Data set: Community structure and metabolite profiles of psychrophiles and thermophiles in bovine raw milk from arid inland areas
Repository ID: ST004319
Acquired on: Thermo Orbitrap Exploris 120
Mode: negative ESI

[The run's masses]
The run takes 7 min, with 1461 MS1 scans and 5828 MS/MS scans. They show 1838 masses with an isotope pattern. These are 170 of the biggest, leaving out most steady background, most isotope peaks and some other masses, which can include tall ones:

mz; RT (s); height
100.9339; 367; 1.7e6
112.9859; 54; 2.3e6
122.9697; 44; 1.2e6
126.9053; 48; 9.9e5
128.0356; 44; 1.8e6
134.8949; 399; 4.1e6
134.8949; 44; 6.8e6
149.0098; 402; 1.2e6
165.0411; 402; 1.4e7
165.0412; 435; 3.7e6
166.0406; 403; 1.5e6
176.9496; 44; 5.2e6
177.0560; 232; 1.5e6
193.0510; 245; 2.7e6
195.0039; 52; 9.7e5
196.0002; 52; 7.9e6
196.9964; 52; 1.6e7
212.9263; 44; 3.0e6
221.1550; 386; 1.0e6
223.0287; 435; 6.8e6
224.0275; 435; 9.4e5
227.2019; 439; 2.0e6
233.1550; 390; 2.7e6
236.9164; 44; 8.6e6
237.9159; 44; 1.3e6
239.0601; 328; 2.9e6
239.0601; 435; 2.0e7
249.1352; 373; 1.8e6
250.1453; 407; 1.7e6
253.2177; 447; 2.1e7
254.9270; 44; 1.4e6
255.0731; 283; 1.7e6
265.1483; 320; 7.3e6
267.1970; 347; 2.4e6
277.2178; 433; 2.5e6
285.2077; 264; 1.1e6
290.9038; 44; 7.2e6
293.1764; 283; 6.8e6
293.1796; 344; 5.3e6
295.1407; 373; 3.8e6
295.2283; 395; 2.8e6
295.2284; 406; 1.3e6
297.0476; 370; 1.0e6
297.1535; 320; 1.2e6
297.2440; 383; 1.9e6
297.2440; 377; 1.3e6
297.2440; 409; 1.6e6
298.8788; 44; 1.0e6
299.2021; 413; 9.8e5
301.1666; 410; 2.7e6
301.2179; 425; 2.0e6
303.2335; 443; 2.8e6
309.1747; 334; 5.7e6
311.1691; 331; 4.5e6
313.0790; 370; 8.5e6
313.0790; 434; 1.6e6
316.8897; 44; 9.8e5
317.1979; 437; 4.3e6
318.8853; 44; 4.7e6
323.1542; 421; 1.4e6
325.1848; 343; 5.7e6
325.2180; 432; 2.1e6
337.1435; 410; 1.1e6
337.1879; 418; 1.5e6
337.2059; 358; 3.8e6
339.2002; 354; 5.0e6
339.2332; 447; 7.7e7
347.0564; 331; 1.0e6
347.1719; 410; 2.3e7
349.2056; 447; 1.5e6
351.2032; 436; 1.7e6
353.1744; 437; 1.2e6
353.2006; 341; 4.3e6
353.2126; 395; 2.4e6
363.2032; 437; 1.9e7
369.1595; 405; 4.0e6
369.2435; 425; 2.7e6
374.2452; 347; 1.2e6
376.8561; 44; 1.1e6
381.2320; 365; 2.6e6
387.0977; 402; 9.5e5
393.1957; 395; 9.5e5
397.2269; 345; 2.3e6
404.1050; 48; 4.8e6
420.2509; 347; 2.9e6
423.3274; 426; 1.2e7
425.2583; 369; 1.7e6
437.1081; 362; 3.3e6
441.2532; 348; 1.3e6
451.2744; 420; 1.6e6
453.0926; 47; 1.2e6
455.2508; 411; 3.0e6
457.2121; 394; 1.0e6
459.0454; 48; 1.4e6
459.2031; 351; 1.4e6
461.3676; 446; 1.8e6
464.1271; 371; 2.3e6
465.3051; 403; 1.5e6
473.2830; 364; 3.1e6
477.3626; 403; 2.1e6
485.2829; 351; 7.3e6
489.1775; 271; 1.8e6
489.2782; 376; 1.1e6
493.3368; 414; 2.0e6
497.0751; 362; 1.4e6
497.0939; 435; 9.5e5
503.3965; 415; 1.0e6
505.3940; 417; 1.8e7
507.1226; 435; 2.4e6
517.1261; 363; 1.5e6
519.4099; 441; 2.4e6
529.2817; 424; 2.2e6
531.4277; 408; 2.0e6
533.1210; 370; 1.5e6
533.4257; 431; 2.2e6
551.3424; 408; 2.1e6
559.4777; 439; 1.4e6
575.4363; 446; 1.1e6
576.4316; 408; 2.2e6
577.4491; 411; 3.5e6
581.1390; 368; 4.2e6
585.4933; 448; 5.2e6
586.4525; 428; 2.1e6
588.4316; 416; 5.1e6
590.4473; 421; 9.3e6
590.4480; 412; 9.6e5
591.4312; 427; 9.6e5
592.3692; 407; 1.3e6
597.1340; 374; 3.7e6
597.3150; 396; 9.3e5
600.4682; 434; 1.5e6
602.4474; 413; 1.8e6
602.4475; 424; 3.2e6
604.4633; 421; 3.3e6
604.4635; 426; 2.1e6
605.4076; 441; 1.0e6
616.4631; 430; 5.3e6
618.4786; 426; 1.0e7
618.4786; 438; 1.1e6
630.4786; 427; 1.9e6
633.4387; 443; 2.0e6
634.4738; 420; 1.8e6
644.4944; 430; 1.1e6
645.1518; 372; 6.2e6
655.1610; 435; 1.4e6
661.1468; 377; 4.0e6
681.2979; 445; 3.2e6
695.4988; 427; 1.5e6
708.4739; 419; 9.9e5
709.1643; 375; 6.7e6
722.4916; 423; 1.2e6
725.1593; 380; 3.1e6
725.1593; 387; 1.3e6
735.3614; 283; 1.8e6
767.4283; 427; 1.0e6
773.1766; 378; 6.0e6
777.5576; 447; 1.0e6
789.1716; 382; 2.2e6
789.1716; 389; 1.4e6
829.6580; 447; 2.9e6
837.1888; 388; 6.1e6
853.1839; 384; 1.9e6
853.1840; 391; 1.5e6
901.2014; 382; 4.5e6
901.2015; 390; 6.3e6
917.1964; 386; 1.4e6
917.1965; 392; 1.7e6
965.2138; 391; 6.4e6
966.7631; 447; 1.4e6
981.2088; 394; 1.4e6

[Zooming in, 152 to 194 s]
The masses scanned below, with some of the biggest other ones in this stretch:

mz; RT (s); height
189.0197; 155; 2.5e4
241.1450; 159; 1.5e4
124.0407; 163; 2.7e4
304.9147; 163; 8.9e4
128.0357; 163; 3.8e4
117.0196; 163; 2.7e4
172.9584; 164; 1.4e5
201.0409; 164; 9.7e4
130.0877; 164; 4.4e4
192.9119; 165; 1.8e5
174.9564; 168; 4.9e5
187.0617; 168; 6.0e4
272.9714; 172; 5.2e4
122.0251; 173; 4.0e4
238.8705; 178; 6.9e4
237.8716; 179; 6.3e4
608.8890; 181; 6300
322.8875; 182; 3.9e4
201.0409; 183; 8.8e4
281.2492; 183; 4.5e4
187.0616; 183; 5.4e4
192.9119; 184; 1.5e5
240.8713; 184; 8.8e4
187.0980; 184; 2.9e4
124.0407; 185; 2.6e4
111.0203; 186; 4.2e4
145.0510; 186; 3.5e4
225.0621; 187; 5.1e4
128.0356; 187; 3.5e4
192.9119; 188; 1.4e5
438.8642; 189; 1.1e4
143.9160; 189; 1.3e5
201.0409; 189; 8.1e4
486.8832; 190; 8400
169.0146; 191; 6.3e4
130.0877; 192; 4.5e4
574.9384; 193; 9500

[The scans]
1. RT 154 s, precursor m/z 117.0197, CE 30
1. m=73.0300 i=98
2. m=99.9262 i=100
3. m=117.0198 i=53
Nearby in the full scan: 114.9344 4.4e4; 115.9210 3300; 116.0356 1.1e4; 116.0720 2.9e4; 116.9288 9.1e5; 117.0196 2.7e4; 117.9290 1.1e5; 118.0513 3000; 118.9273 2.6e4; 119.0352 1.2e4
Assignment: Likely Succinic acid, O=C(O)CCC(=O)O (C4H6O4, [M-H]-). The spectrum may be mixed.

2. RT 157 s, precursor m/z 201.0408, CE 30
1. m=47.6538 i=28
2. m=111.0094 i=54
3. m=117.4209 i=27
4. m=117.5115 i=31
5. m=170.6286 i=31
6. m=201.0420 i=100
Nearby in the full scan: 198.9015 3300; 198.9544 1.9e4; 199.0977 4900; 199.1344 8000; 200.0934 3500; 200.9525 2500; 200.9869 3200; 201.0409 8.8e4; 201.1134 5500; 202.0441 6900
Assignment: The ion is C8H9O6-. A better scan would help confirm this.

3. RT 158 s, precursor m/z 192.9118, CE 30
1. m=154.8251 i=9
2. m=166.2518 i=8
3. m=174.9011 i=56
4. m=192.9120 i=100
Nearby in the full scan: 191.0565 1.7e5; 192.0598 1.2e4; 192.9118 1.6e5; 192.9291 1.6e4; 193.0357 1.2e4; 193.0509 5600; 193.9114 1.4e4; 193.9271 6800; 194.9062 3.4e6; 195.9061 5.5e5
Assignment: Likely inorganic or metal-containing ion. A better scan would help confirm this.

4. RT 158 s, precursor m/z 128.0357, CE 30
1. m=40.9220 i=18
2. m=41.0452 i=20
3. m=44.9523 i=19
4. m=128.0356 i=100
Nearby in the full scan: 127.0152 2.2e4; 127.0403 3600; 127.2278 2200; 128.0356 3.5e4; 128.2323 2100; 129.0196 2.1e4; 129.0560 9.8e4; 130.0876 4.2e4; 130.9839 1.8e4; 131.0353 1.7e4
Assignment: Tentative composition C5H6NO3-.

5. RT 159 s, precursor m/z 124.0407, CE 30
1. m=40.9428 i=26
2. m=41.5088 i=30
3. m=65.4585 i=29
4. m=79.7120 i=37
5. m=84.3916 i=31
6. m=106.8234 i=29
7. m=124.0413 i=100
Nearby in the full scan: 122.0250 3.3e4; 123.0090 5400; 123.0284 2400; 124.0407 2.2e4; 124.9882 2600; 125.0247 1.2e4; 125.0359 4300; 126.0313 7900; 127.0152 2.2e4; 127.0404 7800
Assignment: The ion is C6H6NO2-. A better scan would help confirm this. Some main peaks are unassigned, so the spectrum may be mixed.

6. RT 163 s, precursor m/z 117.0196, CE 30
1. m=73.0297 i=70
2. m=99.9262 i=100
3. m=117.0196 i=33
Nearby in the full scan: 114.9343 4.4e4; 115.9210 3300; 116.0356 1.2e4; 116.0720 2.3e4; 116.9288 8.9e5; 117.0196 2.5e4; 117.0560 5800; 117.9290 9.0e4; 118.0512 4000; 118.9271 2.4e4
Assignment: Likely Succinic acid, O=C(O)CCC(=O)O (C4H6O4, [M-H]-). The spectrum may be mixed.

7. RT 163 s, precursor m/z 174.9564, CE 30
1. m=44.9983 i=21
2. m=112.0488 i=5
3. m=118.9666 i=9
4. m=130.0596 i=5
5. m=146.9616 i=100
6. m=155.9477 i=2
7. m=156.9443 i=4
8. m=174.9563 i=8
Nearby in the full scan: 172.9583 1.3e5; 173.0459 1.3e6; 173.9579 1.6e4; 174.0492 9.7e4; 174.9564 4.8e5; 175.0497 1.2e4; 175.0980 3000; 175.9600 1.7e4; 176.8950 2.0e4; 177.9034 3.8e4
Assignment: Likely inorganic or metal-containing ion. A better scan would help confirm this.

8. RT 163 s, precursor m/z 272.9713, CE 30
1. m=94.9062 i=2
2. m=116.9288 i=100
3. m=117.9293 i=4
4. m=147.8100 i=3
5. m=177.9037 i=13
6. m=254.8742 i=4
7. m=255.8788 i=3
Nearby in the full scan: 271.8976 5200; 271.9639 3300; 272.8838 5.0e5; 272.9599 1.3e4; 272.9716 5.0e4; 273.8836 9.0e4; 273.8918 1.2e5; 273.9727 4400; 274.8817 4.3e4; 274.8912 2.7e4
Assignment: Likely inorganic or metal-containing ion. The spectrum may be mixed.

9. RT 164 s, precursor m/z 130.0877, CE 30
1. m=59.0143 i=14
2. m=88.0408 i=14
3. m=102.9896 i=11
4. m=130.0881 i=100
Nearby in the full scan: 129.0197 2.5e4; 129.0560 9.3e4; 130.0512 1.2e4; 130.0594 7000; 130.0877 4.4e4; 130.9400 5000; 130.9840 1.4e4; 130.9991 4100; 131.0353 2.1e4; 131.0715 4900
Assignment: Ion C6H12NO2-, likely [M-H]- of C6H13NO2; structure open.
Fragment ions:
- m/z 130.0881 precursor
- m/z 88.0408 C3H6NO2- (C3H6 lost)
- m/z 59.0143 C2H3O2- (C4H9N lost)

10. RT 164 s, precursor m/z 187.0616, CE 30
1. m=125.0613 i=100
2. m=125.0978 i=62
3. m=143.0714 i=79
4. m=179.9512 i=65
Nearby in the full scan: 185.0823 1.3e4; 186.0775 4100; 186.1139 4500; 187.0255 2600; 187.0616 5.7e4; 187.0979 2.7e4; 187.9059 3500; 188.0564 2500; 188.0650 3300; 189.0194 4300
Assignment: Ion C8H11O5-, likely [M-H]- of C8H12O5; structure open.
Structure candidates for C8H12O5 [M-H]-, most likely first:
- 2-[(2S,5R)-5-(carboxymethyl)oxolan-2-yl]acetic acid, O=C(O)CC1CCC(CC(=O)O)O1: 16%
- 2-Oxosuberate, O=C(O)CCCCCC(=O)C(=O)O: 10%
- 2-[2-(carboxymethyl)oxolan-3-yl]acetic acid, O=C(O)CC1CCOC1CC(=O)O: 5%
- CC1C(=O)OC(C)(C(=O)O)C1(C)O: 4%
- not listed: 65%
Fragment ions:
- m/z 143.0714 C7H11O3- (CO2 lost)
- m/z 125.0613 C7H9O2- (CH2O3 lost)

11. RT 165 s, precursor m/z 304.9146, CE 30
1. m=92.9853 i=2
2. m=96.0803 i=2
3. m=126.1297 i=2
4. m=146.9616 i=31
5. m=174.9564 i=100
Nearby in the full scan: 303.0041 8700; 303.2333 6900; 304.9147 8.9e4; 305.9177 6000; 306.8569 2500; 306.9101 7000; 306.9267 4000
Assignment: Likely inorganic or metal-containing ion.

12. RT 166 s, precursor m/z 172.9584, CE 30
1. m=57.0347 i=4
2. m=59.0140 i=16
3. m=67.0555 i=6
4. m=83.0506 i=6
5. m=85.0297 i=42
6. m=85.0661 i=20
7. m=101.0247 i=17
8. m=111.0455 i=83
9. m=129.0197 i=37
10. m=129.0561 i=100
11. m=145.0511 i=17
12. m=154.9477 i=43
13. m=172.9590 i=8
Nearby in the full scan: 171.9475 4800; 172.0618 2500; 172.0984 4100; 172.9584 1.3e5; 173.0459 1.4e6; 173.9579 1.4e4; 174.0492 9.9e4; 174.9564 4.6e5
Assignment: Losses from the precursor: H2O to 154.9477. Formula: undetermined. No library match. The spectrum may be mixed.

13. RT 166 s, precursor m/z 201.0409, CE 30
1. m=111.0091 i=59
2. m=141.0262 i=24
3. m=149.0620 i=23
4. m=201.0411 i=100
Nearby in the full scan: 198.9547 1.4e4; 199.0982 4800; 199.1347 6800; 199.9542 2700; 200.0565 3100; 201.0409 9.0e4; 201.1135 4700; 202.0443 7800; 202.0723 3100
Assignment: Ion C8H9O6-, likely [M-H]- of C8H10O6; structure open.
Structure candidates for C8H10O6 [M-H]-, most likely first:
- Ethyl aconitate, CCOC(=O)C=C(CC(=O)O)C(=O)O: 10%
- COC(=O)C1C2OC2C(O)C2OC21O: 5%
- not listed: 85%
Fragment ions:
- m/z 201.0411 precursor
- m/z 111.0091 C5H3O3- (C3H6O3 lost)

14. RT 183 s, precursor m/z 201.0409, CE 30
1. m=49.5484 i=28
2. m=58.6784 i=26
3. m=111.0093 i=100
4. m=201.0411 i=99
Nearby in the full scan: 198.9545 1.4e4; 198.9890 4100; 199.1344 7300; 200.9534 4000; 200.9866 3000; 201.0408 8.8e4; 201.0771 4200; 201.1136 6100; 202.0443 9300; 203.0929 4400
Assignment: The ion is C8H9O6-. A better scan would help confirm this.
Structure candidates, most likely first:
- Ethyl aconitate, CCOC(=O)C=C(CC(=O)O)C(=O)O as [M-H]-: 9%
- Epispaeropsidone, COC1=CC(=O)C2OC2C1O as [M+HCOO]-: 4%
- 5-hydroxy-3-methoxy-7-oxabicyclo[4.1.0]hept-3-en-2-one, COC1=CC(O)C2OC2C1=O as [M+HCOO]-: 3%
- not listed: 84%
Fragment ions:
- m/z 201.0411 precursor
- m/z 111.0093 C5H3O3- (C3H6O3 lost)

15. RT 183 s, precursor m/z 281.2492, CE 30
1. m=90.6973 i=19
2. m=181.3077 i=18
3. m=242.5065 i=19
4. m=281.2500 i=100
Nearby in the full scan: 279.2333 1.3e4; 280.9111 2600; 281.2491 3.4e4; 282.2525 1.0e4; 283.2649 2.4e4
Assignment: The ion is C18H33O2-. A better scan would help confirm this.

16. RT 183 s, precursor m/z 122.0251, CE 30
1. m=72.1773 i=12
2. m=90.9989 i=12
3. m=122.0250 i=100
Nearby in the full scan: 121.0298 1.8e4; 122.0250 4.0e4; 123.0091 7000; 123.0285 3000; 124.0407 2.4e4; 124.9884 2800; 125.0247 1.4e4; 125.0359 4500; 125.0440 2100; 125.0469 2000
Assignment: The ion is C6H4NO2-. A better scan would help confirm this.

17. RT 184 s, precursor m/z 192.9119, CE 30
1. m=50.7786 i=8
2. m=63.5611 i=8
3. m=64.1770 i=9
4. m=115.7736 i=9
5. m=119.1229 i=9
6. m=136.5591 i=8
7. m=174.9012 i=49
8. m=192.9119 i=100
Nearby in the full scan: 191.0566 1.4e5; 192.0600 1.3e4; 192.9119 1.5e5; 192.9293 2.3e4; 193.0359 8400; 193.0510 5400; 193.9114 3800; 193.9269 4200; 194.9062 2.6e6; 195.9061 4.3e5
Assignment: Likely inorganic or metal-containing ion. A better scan would help confirm this.

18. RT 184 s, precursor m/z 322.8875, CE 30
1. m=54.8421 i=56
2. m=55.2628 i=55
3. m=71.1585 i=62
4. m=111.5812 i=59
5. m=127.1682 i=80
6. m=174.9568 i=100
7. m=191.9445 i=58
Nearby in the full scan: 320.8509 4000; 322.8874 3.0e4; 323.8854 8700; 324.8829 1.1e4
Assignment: Likely inorganic or metal-containing ion. A better scan would help confirm this.

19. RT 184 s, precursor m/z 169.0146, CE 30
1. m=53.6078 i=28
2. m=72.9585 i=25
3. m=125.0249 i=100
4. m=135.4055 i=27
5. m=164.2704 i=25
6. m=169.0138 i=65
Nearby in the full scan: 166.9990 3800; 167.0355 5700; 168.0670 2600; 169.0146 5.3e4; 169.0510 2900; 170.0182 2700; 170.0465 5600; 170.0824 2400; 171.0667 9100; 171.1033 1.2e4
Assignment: The ion is C7H5O5-. A better scan would help confirm this.

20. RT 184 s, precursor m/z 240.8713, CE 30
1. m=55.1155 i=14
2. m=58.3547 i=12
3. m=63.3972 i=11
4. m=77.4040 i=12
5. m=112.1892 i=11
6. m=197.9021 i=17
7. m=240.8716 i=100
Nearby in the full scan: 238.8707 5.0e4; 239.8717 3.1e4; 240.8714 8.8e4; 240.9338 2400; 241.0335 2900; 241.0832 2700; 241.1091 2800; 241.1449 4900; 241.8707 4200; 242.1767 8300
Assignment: Likely inorganic or metal-containing ion. A better scan would help confirm this.

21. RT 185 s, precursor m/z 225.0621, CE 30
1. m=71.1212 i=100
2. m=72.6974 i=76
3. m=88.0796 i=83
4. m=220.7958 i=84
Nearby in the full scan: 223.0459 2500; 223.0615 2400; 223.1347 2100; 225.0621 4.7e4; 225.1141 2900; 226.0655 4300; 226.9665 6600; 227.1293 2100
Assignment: The ion is C7H13O8-. A better scan would help confirm this. Some main peaks are unassigned, so the spectrum may be mixed.

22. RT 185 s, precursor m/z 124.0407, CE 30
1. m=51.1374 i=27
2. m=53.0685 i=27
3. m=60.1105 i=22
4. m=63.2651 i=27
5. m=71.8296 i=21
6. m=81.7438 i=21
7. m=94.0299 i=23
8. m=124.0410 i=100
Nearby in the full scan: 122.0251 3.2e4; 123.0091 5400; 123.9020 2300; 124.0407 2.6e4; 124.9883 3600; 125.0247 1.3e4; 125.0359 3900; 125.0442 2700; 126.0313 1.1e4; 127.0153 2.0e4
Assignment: The ion is C6H6NO2-. A better scan would help confirm this. Some main peaks are unassigned, so the spectrum may be mixed.

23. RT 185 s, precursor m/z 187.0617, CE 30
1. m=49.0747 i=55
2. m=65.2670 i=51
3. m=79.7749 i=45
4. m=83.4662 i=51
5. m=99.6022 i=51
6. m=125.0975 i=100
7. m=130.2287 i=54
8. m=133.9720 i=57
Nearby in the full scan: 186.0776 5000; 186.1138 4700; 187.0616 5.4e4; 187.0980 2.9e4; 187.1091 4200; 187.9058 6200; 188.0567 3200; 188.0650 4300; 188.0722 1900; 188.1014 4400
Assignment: Tentative composition C8H11O5-. Some main peaks are unassigned, so the spectrum may be mixed.

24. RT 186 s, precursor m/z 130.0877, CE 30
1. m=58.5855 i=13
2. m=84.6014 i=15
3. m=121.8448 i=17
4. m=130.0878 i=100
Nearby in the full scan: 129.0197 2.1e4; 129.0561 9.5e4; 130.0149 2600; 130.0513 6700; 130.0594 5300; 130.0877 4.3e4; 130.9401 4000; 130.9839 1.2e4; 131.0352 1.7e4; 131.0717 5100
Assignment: The ion is C6H12NO2-. A better scan would help confirm this.

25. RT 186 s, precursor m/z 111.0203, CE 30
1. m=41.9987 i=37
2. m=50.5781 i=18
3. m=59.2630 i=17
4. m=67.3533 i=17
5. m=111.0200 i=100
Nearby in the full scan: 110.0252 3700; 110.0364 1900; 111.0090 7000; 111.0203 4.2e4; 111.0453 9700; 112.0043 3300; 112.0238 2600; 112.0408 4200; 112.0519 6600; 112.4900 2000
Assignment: The ion is C4H3N2O2-. A better scan would help confirm this.

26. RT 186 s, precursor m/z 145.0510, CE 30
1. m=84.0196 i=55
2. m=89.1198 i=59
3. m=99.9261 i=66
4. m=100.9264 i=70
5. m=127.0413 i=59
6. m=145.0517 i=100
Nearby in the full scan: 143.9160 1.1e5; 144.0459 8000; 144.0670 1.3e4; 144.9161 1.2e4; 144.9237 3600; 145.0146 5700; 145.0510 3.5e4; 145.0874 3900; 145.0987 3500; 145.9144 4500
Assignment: The ion is C6H9O4-. Some main peaks are unassigned, so the spectrum may be mixed.

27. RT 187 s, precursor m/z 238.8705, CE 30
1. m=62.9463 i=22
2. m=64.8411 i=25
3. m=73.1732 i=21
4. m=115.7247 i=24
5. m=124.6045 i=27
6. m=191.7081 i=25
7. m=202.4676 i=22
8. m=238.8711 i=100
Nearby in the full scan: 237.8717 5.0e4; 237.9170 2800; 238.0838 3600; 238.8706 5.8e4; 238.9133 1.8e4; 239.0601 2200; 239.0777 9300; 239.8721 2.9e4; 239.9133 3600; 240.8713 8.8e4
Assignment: Likely inorganic or metal-containing ion. A better scan would help confirm this.

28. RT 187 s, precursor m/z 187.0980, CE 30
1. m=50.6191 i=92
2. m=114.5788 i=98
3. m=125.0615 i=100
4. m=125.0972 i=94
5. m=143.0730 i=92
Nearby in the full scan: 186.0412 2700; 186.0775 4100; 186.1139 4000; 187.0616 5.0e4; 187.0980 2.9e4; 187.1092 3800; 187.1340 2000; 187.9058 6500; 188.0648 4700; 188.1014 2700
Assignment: Ion C9H15O4-, likely [M-H]- of C9H16O4; structure open. Some main peaks are unassigned, so the spectrum may be mixed. The spectrum may be mixed.

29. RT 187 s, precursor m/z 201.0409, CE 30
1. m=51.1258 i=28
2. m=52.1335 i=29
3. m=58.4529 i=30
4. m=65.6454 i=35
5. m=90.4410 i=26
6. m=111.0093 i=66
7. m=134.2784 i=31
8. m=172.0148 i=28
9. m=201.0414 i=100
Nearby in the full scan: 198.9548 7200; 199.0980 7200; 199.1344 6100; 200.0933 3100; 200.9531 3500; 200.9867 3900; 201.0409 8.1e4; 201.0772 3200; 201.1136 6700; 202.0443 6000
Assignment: The ion is C8H9O6-. A better scan would help confirm this. Some main peaks are unassigned, so the spectrum may be mixed.

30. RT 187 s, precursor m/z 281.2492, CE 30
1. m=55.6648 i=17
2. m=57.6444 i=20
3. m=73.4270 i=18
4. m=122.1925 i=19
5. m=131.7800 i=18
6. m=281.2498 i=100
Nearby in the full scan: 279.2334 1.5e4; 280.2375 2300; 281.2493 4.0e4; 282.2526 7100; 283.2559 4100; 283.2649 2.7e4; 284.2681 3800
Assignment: The ion is C18H33O2-. A better scan would help confirm this.

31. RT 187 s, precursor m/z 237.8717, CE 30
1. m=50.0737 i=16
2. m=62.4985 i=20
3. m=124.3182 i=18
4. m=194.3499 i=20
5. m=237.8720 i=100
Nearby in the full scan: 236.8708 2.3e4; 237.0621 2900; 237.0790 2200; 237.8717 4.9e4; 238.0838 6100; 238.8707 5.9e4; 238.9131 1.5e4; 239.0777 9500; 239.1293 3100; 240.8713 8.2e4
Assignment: Likely inorganic or metal-containing ion. A better scan would help confirm this.

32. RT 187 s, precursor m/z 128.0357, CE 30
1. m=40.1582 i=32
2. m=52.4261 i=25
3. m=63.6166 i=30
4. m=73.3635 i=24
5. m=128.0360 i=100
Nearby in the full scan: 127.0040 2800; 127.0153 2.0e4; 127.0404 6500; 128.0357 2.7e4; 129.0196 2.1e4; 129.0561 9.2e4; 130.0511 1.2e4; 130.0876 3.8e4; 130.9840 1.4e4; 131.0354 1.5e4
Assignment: The ion is C5H6NO3-. A better scan would help confirm this.

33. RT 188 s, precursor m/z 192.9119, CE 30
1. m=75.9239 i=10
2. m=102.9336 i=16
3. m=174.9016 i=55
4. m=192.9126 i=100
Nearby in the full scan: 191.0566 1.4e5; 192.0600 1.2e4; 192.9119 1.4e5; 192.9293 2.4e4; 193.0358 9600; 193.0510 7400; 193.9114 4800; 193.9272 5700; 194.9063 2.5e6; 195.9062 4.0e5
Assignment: Likely inorganic or metal-containing ion. A better scan would help confirm this.

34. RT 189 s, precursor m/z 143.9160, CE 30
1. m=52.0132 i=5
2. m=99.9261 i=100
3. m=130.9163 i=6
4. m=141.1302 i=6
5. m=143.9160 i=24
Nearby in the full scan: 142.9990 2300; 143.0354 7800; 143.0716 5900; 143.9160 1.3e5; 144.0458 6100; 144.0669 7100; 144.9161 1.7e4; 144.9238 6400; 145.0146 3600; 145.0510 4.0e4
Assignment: Likely inorganic or metal-containing ion.

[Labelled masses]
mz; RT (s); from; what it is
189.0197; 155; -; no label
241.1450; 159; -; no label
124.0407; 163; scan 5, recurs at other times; probably C6H6NO2- (the spectrum may be mixed) (perhaps background, or a peak's tail)
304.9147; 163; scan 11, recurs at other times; probably an inorganic or metal-containing ion (perhaps background, or a peak's tail)
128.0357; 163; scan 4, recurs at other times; tentatively C5H6NO3- (perhaps background, or a peak's tail)
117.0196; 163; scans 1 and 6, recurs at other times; likely Succinic acid, C4H6O4 [M-H]- (the spectrum may be mixed) (perhaps background, or a peak's tail)
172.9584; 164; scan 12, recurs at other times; no label (perhaps background, or a peak's tail)
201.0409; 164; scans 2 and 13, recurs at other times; probably C8H10O6 [M-H]- (perhaps background, or a peak's tail)
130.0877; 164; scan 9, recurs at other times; probably C6H13NO2 [M-H]- (perhaps background, or a peak's tail)
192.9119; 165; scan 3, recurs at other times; probably an inorganic or metal-containing ion (perhaps background, or a peak's tail)
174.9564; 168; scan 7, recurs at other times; probably an inorganic or metal-containing ion (perhaps background, or a peak's tail)
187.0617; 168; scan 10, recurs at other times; probably C8H12O5 [M-H]- (perhaps background, or a peak's tail)
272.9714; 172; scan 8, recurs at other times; probably an inorganic or metal-containing ion (perhaps background, or a peak's tail)
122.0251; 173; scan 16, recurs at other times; probably C6H4NO2- (perhaps background, or a peak's tail)
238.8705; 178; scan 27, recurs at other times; probably an inorganic or metal-containing ion (perhaps background, or a peak's tail)
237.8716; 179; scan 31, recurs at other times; probably an inorganic or metal-containing ion (perhaps background, or a peak's tail)
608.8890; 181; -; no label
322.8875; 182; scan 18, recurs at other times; probably an inorganic or metal-containing ion (perhaps background, or a peak's tail)
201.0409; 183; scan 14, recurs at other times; probably C8H9O6- (perhaps background, or a peak's tail)
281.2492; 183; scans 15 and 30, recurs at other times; probably C18H33O2- (perhaps background, or a peak's tail)
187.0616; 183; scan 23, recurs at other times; tentatively C8H11O5- (the spectrum may be mixed) (perhaps background, or a peak's tail)
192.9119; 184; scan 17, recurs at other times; probably an inorganic or metal-containing ion (perhaps background, or a peak's tail)
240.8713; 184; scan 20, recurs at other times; probably an inorganic or metal-containing ion (perhaps background, or a peak's tail)
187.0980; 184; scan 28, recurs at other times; probably C9H16O4 [M-H]- (the spectrum may be mixed) (perhaps background, or a peak's tail)
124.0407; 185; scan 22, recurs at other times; probably C6H6NO2- (the spectrum may be mixed) (perhaps background, or a peak's tail)
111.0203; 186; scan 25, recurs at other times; probably C4H3N2O2- (perhaps background, or a peak's tail)
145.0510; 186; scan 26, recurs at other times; probably C6H9O4- (the spectrum may be mixed) (perhaps background, or a peak's tail)
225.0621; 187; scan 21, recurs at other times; probably C7H13O8- (the spectrum may be mixed) (perhaps background, or a peak's tail)
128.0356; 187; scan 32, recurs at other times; probably C5H6NO3- (perhaps background, or a peak's tail)
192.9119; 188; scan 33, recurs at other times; probably an inorganic or metal-containing ion (perhaps background, or a peak's tail)
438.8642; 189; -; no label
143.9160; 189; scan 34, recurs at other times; probably an inorganic or metal-containing ion (perhaps background, or a peak's tail)
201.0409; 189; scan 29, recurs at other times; probably C8H9O6- (the spectrum may be mixed) (perhaps background, or a peak's tail)
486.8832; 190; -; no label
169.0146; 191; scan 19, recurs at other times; probably C7H5O5- (perhaps background, or a peak's tail)
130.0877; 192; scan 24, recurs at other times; probably C6H12NO2- (perhaps background, or a peak's tail)
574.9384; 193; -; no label